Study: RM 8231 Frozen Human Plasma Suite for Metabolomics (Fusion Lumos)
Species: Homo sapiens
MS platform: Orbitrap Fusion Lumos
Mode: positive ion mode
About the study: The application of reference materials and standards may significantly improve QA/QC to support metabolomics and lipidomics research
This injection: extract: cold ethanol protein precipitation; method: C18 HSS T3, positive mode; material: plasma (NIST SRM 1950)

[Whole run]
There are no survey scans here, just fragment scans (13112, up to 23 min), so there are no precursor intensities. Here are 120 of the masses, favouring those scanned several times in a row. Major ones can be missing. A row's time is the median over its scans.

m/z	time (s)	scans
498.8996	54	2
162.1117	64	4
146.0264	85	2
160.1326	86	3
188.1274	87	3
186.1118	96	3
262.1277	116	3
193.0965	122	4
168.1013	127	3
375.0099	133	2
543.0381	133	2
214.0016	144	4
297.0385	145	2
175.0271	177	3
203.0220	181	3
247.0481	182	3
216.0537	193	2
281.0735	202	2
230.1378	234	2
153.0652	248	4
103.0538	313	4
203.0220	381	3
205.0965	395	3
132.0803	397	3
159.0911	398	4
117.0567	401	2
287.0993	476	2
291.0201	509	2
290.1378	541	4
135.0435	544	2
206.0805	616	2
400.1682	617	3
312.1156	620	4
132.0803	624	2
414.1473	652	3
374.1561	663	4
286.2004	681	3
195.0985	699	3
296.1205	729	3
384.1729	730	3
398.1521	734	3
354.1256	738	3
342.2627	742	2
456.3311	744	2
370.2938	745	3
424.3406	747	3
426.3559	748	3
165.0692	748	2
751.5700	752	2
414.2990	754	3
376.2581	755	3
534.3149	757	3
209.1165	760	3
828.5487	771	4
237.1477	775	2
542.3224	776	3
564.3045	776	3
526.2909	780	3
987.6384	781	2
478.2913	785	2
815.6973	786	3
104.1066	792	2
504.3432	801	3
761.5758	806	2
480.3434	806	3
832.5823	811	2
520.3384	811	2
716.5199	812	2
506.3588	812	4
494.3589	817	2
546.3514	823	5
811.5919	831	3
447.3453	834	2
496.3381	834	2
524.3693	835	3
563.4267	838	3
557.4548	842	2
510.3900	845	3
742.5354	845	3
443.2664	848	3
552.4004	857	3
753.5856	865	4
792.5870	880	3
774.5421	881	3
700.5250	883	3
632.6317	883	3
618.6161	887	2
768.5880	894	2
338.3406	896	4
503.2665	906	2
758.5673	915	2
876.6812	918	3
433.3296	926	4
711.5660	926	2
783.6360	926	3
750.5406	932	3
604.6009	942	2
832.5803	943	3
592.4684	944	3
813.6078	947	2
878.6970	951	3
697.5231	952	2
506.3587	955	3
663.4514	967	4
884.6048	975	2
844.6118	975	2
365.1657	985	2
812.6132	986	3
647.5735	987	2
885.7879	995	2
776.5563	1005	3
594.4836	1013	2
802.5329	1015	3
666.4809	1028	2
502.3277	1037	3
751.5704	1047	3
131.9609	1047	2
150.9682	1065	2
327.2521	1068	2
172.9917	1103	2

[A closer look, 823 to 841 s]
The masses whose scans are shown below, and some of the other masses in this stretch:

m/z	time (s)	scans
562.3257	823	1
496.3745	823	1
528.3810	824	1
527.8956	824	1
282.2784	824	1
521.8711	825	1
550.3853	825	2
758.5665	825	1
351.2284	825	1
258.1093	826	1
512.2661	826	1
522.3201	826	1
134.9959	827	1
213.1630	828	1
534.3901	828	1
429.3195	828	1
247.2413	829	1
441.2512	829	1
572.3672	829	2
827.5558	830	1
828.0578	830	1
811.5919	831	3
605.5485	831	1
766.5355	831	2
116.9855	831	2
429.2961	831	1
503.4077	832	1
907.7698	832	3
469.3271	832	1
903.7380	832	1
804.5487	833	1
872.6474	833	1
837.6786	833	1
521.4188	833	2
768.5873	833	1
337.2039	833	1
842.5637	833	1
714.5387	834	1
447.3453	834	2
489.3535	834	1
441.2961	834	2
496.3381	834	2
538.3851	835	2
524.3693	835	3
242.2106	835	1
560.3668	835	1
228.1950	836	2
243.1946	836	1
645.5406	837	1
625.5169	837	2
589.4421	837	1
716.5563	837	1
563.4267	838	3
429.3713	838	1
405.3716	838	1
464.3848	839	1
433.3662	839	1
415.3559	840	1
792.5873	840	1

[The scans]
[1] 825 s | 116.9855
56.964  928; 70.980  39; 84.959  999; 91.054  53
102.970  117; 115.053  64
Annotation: Reads as inorganic or metal-containing ion.

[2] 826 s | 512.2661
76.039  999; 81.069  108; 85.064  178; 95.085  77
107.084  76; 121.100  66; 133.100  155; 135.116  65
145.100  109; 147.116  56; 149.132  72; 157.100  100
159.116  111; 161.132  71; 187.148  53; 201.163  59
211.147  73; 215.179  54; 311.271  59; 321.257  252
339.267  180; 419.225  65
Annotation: C26H42NO7S+; most likely C26H41NO7S as [M+H]+. No structure assigned. Likely class: Steroids and steroid derivatives.
Assigned peaks: 76.039 = C2H6NO2+; 81.069 = C6H9+; 85.064 = C5H9O+; 95.085 = C7H11+; 107.084 = C8H11+; 121.100 = C9H13+; 133.100 = C10H13+; 135.116 = C10H15+; 145.100 = C11H13+; 147.116 = C11H15+; 149.132 = C11H17+; 157.100 = C12H13+; 159.116 = C12H15+; 161.132 = C12H17+; 201.163 = C15H21+; 211.147 = C16H19+; 215.179 = C16H23+; 311.271 = C23H35+; 339.267 = C24H35O+
Ranked candidates: CC(CCC(=O)NCC(=O)O)C1CCC2C3CC=C4CC(OS(=O)(=O)O)CCC4(C)C3CCC12C as [M+H]+, p=0.16; CC(CCC(=O)NCC(=O)O)C1CCC2C3C(O)CC4CC(OS(=O)(=O)O)CCC4(C)C3CCC12C as [M+H-H2O]+, p=0.05; something else, p=0.79

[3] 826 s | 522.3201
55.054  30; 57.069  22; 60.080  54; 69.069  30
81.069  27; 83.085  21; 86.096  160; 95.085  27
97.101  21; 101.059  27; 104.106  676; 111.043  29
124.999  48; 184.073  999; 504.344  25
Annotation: Low-mass fragments fit 104.106 C5H14NO+, 86.096 C5H12N+, 60.080 C3H10N+.

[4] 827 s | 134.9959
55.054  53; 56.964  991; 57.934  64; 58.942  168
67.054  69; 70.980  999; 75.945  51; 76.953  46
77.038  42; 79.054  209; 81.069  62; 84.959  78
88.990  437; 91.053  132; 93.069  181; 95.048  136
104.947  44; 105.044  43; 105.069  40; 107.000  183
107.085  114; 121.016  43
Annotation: Likely calcium adduct ion: CaC2H7O4+.

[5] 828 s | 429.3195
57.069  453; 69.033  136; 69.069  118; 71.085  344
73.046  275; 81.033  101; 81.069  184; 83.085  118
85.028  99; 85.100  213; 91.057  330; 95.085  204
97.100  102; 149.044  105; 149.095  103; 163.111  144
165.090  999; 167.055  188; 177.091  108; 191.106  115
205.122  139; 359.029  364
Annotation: C24H45O6+; most likely C24H44O6 as [M+H]+. No structure assigned.
Assigned peaks: 57.069 = C4H9+; 69.033 = C4H5O+; 69.069 = C5H9+; 71.085 = C5H11+; 81.033 = C5H5O+; 81.069 = C6H9+; 83.085 = C6H11+; 85.028 = C4H5O2+; 85.100 = C6H13+; 95.085 = C7H11+; 97.100 = C7H13+; 149.044 = C5H9O5+; 149.095 = C10H13O+; 163.111 = C11H15O+; 165.090 = C10H13O2+; 167.055 = C5H11O6+; 177.091 = C11H13O2+; 191.106 = C12H15O2+; 205.122 = C13H17O2+
Ranked candidates for C24H44O6 [M+H]+: Stearolac, CCCCCCCCCCCCCCCCCC(=O)OC(C)C(=O)OC(C)C(=O)O, p=0.36; something else, p=0.64

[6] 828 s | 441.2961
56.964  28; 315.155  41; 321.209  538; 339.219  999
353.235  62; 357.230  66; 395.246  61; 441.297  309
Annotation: Best ion formula, uncertain: C26H42NaO4+. This scan alone may not settle the call. Some main peaks are unassigned, so the spectrum may be mixed.

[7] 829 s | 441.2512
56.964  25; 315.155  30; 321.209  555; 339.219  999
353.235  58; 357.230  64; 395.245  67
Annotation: Ranked ion formulas (unconfirmed): C20H43O6P2+, score 0.74; C21H37N4O4S+, score 0.21. If right, neutral C20H42O6P2, [M+H]+. If C20H43O6P2+: assigned ions: 395.245 C19H41O4P2+, 357.230 C16H39O4P2+, 353.235 C17H39O3P2+, 339.219 C16H37O3P2+.

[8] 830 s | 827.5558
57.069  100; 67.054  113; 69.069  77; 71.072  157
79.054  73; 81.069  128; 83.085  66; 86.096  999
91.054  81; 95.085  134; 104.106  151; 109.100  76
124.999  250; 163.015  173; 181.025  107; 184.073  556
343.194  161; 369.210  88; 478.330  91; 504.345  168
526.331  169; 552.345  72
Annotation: Low-mass fragments fit 109.100 C8H13+, 104.106 C5H14NO+, 95.085 C7H11+, 91.054 C7H7+, 86.096 C5H12N+, 83.085 C6H11+, 81.069 C6H9+, 79.054 C6H7+, 69.069 C5H9+, 67.054 C5H7+, 57.069 C4H9+.

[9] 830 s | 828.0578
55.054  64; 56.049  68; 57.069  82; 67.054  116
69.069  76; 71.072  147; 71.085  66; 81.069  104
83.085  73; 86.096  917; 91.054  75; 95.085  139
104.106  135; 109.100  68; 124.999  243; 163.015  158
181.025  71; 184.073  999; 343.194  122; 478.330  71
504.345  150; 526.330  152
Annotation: Low-mass fragments fit 109.100 C8H13+, 104.106 C5H14NO+, 95.085 C7H11+, 91.054 C7H7+, 86.096 C5H12N+, 83.085 C6H11+, 81.069 C6H9+, 71.085 C5H11+, 69.069 C5H9+, 67.054 C5H7+, 57.069 C4H9+, 56.049 C3H6N+, 55.054 C4H7+.

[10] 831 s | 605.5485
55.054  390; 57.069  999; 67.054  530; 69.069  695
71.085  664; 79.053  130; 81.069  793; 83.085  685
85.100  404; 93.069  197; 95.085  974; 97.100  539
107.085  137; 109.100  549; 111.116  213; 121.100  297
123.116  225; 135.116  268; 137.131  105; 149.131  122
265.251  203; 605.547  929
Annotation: The ion is C39H73O4+.
Assigned peaks: 55.054 = C4H7+; 57.069 = C4H9+; 67.054 = C5H7+; 69.069 = C5H9+; 71.085 = C5H11+; 79.053 = C6H7+; 81.069 = C6H9+; 83.085 = C6H11+; 85.100 = C6H13+; 93.069 = C7H9+; 95.085 = C7H11+; 97.100 = C7H13+; 107.085 = C8H11+; 109.100 = C8H13+; 111.116 = C8H15+; 121.100 = C9H13+; 123.116 = C9H15+; 135.116 = C10H15+; 137.131 = C10H17+; 149.131 = C11H17+; 265.251 = C18H33O+; 605.547 = C39H73O4+ precursor

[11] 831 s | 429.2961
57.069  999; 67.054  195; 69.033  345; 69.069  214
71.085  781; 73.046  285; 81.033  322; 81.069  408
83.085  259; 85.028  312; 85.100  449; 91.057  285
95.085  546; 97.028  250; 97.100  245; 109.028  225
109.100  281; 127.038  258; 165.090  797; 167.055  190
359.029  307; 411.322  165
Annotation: Ranked ion formulas (unconfirmed): C25H42NaO4+, score 0.34. Low-mass fragments fit 167.055 C6H7N4O2+, 165.090 C10H13O2+, 127.038 C6H7O3+, 109.100 C8H13+, 109.028 C6H5O2+, 97.100 C7H13+, 97.028 C5H5O2+, 95.085 C7H11+, 85.100 C6H13+, 85.028 C4H5O2+, 83.085 C6H11+, 81.069 C6H9+, 81.033 C5H5O+, 71.085 C5H11+, 69.069 C5H9+, 69.033 C4H5O+, 67.054 C5H7+, 57.069 C4H9+.

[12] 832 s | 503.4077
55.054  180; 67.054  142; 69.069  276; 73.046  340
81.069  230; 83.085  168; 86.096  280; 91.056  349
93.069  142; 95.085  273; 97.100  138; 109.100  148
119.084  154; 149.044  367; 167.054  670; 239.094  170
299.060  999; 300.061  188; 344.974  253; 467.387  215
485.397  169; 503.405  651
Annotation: Low-mass fragments fit 149.044 C5H9O5+, 119.084 C9H11+, 109.100 C8H13+, 97.100 C7H13+, 95.085 C7H11+, 93.069 C7H9+, 86.096 C5H12N+, 83.085 C6H11+, 81.069 C6H9+, 69.069 C5H9+, 67.054 C5H7+, 55.054 C4H7+.

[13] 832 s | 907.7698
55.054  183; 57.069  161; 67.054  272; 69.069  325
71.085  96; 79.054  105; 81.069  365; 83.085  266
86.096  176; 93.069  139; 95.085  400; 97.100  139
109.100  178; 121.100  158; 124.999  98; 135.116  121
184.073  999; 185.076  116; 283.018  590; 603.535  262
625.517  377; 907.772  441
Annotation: Low-mass fragments fit 135.116 C10H15+, 121.100 C9H13+, 109.100 C8H13+, 97.100 C7H13+, 95.085 C7H11+, 93.069 C7H9+, 86.096 C5H12N+, 83.085 C6H11+, 81.069 C6H9+, 79.054 C6H7+, 71.085 C5H11+, 69.069 C5H9+, 67.054 C5H7+, 57.069 C4H9+, 55.054 C4H7+.

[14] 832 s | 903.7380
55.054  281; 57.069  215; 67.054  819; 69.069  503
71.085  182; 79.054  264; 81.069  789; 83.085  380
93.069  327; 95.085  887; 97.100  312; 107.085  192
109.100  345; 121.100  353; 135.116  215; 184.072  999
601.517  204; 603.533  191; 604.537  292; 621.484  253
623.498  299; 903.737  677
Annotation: Low-mass fragments fit 135.116 C10H15+, 121.100 C9H13+, 109.100 C8H13+, 107.085 C8H11+, 97.100 C7H13+, 95.085 C7H11+, 93.069 C7H9+, 83.085 C6H11+, 81.069 C6H9+, 79.054 C6H7+, 71.085 C5H11+, 69.069 C5H9+, 67.054 C5H7+, 57.069 C4H9+, 55.054 C4H7+.

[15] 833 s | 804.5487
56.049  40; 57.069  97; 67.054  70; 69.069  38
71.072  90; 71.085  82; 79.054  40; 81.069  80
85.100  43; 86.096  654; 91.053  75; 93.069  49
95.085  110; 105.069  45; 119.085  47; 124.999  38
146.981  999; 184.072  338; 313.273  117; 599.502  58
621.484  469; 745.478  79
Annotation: C44H80NNaO8P+; most likely C44H80NO8P as [M+Na]+. No structure assigned. Likely class: Glycerophospholipids.
Assigned peaks: 56.049 = C3H6N+; 57.069 = C4H9+; 67.054 = C5H7+; 71.085 = C5H11+; 81.069 = C6H9+; 85.100 = C6H13+; 86.096 = C5H12N+; 91.053 = C7H7+; 93.069 = C7H9+; 95.085 = C7H11+; 105.069 = C8H9+; 119.085 = C9H11+; 146.981 = C2H5NaO4P+; 621.484 = C41H65O4+

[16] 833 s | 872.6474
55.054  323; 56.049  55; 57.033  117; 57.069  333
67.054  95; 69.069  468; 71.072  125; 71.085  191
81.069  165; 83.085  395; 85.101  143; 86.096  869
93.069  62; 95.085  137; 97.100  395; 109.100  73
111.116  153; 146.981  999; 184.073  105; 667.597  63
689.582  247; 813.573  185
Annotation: Best ion formula, uncertain: C50H92NNaO7P+.
Assigned peaks: 55.054 = C4H7+; 56.049 = C3H6N+; 57.033 = C3H5O+; 57.069 = C4H9+; 67.054 = C5H7+; 69.069 = C5H9+; 71.085 = C5H11+; 81.069 = C6H9+; 83.085 = C6H11+; 85.101 = C6H13+; 86.096 = C5H12N+; 93.069 = C7H9+; 95.085 = C7H11+; 97.100 = C7H13+; 109.100 = C8H13+; 111.116 = C8H15+; 146.981 = C2H5NaO4P+; 689.582 = C47H77O3+; 813.573 = C47H83NaO7P+ (loss of C3H9N)

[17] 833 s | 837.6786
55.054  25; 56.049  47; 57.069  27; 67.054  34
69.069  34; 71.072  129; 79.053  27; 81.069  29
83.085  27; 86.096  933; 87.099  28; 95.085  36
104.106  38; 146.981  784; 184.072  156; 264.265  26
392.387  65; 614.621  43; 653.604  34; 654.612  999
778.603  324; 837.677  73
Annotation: Likely the lipid SM 42:1;O2 (C47H95N2O6P, [M+Na]+).
Assigned peaks: 56.049 = C3H6N+; 86.096 = C5H12N+; 146.981 = C2H5NaO4P+; 614.621 = C42H80NO+; 778.603 = C44H86NNaO6P+ (loss of C3H9N); 837.677 = C47H95N2NaO6P+ precursor

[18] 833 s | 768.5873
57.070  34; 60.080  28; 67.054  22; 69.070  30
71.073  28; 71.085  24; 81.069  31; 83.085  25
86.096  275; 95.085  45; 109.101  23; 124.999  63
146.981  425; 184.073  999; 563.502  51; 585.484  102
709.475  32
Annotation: Best ion formula, uncertain: C44H83NO7P+.
Assigned peaks: 86.096 = C5H12N+; 95.085 = C7H11+; 124.999 = C2H6O4P+; 184.073 = C5H15NO4P+; 585.484 = C38H65O4+

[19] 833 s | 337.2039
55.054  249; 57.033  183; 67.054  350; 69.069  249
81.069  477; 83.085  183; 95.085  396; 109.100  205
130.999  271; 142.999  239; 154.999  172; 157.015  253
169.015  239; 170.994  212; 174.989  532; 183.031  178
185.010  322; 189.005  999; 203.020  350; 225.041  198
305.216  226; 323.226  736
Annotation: Likely calcium adduct ion: CaC15H36NO2Cl+.

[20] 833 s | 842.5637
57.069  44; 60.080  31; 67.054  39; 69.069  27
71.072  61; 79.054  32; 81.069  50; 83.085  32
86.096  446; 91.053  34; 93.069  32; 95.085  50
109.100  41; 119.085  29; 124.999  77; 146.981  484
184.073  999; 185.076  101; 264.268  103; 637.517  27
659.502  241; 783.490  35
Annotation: Best ion formula, uncertain: C47H82NNaO8P+.
Assigned peaks: 57.069 = C4H9+; 81.069 = C6H9+; 86.096 = C5H12N+; 95.085 = C7H11+; 109.100 = C8H13+; 146.981 = C2H5NaO4P+

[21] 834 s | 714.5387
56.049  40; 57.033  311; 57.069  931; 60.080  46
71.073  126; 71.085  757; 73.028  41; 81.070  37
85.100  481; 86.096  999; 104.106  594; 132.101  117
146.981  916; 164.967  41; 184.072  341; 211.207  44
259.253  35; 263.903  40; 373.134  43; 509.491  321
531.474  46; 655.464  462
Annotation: Likely the lipid PC O-30:0 (C38H78NO7P, [M+Na]+). Another ion of the same compound would help confirm this.
Assigned peaks: 57.033 = C3H5O+; 57.069 = C4H9+; 60.080 = C3H10N+; 71.085 = C5H11+; 73.028 = C3H5O2+; 85.100 = C6H13+; 86.096 = C5H12N+; 104.106 = C5H14NO+; 132.101 = C6H14NO2+; 146.981 = C2H5NaO4P+; 531.474 = C35H63O3+; 655.464 = C35H69NaO7P+ (loss of C3H9N)

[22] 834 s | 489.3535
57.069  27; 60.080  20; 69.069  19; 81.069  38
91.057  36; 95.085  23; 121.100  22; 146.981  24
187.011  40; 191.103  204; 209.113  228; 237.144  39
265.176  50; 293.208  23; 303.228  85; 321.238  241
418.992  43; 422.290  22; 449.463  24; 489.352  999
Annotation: Best ion formula, uncertain: C28H50NaO5+. Possibly formed in the source.
Assigned peaks: 57.069 = C4H9+; 69.069 = C5H9+; 81.069 = C6H9+; 95.085 = C7H11+; 121.100 = C9H13+; 191.103 = C10H16NaO2+; 209.113 = C10H18NaO3+; 237.144 = C12H22NaO3+; 265.176 = C14H26NaO3+; 303.228 = C18H32NaO2+; 321.238 = C18H34NaO3+; 489.352 = C28H50NaO5+ precursor

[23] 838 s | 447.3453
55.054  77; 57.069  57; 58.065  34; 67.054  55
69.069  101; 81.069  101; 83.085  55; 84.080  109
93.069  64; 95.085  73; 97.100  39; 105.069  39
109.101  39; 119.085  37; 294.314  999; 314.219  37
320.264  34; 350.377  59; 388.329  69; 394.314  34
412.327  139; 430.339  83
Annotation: Low-mass fragments fit 95.085 C7H11+, 93.069 C7H9+, 84.080 C5H10N+, 83.085 C6H11+, 81.069 C6H9+, 69.069 C5H9+, 67.054 C5H7+, 57.069 C4H9+, 55.054 C4H7+.

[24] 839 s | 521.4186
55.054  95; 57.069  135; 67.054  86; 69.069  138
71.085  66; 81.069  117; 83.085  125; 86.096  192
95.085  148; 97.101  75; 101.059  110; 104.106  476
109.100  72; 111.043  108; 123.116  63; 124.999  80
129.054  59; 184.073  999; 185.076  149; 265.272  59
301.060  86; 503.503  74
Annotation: Low-mass fragments fit 129.054 C6H9O3+, 123.116 C9H15+, 111.043 C6H7O2+, 109.100 C8H13+, 104.106 C5H14NO+, 101.059 C5H9O2+, 97.101 C7H13+, 95.085 C7H11+, 86.096 C5H12N+, 83.085 C6H11+, 81.069 C6H9+, 71.085 C5H11+, 69.069 C5H9+, 67.054 C5H7+, 57.069 C4H9+, 55.054 C4H7+.

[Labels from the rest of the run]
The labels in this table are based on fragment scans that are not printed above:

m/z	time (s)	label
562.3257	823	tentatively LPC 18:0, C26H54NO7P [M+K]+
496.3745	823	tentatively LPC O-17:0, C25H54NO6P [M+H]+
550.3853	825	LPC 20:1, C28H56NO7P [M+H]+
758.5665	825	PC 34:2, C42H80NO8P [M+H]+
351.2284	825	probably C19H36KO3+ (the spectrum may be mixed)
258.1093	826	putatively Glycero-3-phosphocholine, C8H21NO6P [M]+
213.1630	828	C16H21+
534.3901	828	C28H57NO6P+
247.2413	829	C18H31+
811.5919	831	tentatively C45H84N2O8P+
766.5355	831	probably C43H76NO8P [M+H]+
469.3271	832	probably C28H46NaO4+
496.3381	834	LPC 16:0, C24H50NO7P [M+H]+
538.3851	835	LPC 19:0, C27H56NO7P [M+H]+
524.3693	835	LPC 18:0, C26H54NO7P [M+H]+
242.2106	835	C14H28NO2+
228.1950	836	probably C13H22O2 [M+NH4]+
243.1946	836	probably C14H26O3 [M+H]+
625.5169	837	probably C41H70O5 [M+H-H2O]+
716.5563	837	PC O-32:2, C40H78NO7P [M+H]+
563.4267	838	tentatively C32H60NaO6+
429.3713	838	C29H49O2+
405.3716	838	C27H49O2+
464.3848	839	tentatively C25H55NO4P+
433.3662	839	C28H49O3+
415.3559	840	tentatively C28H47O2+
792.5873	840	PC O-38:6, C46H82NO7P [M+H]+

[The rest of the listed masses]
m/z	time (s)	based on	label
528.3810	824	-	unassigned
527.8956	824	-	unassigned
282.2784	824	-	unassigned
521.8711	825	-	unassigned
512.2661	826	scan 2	probably C26H41NO7S [M+H]+
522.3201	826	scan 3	unassigned
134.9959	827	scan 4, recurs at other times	probably a calcium adduct ion (perhaps background, or a peak's tail)
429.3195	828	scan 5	probably C24H44O6 [M+H]+
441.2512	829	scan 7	unassigned
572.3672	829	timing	probably [M+Na]+ of the molecule that gives 550.3853 (LPC 20:1)
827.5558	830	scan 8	unassigned
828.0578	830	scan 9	unassigned
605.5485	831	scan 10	C39H73O4+
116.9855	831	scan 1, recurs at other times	probably an inorganic or metal-containing ion (perhaps background, or a peak's tail)
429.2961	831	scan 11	unassigned
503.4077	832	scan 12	unassigned
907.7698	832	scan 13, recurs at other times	unassigned (perhaps background, or a peak's tail)
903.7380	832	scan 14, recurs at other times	unassigned (perhaps background, or a peak's tail)
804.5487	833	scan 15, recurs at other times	probably C44H80NO8P [M+Na]+ (perhaps background, or a peak's tail)
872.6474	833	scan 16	tentatively C50H92NNaO7P+
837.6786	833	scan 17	likely SM 42:1;O2, C47H95N2O6P [M+Na]+
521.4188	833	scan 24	unassigned
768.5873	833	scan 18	tentatively C44H83NO7P+
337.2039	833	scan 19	probably a calcium adduct ion
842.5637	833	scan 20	tentatively C47H82NNaO8P+
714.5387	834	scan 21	likely PC O-30:0, C38H78NO7P [M+Na]+
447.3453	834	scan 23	unassigned
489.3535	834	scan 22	tentatively C28H50NaO5+
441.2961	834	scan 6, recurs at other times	tentatively C26H42NaO4+ (the spectrum may be mixed) (perhaps background, or a peak's tail)
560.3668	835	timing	probably [M+Na]+ of the molecule that gives 538.3851 (LPC 19:0)
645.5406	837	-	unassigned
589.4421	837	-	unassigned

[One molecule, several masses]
- At 825 s, 2 masses probably come from one molecule, LPC 20:1 (C28H56NO7P): 550.3853 [M+H]+ and 572.3672 [M+Na]+.
- At 835 s, 2 masses probably come from one molecule, LPC 19:0 (C27H56NO7P): 538.3851 [M+H]+ and 560.3668 [M+Na]+.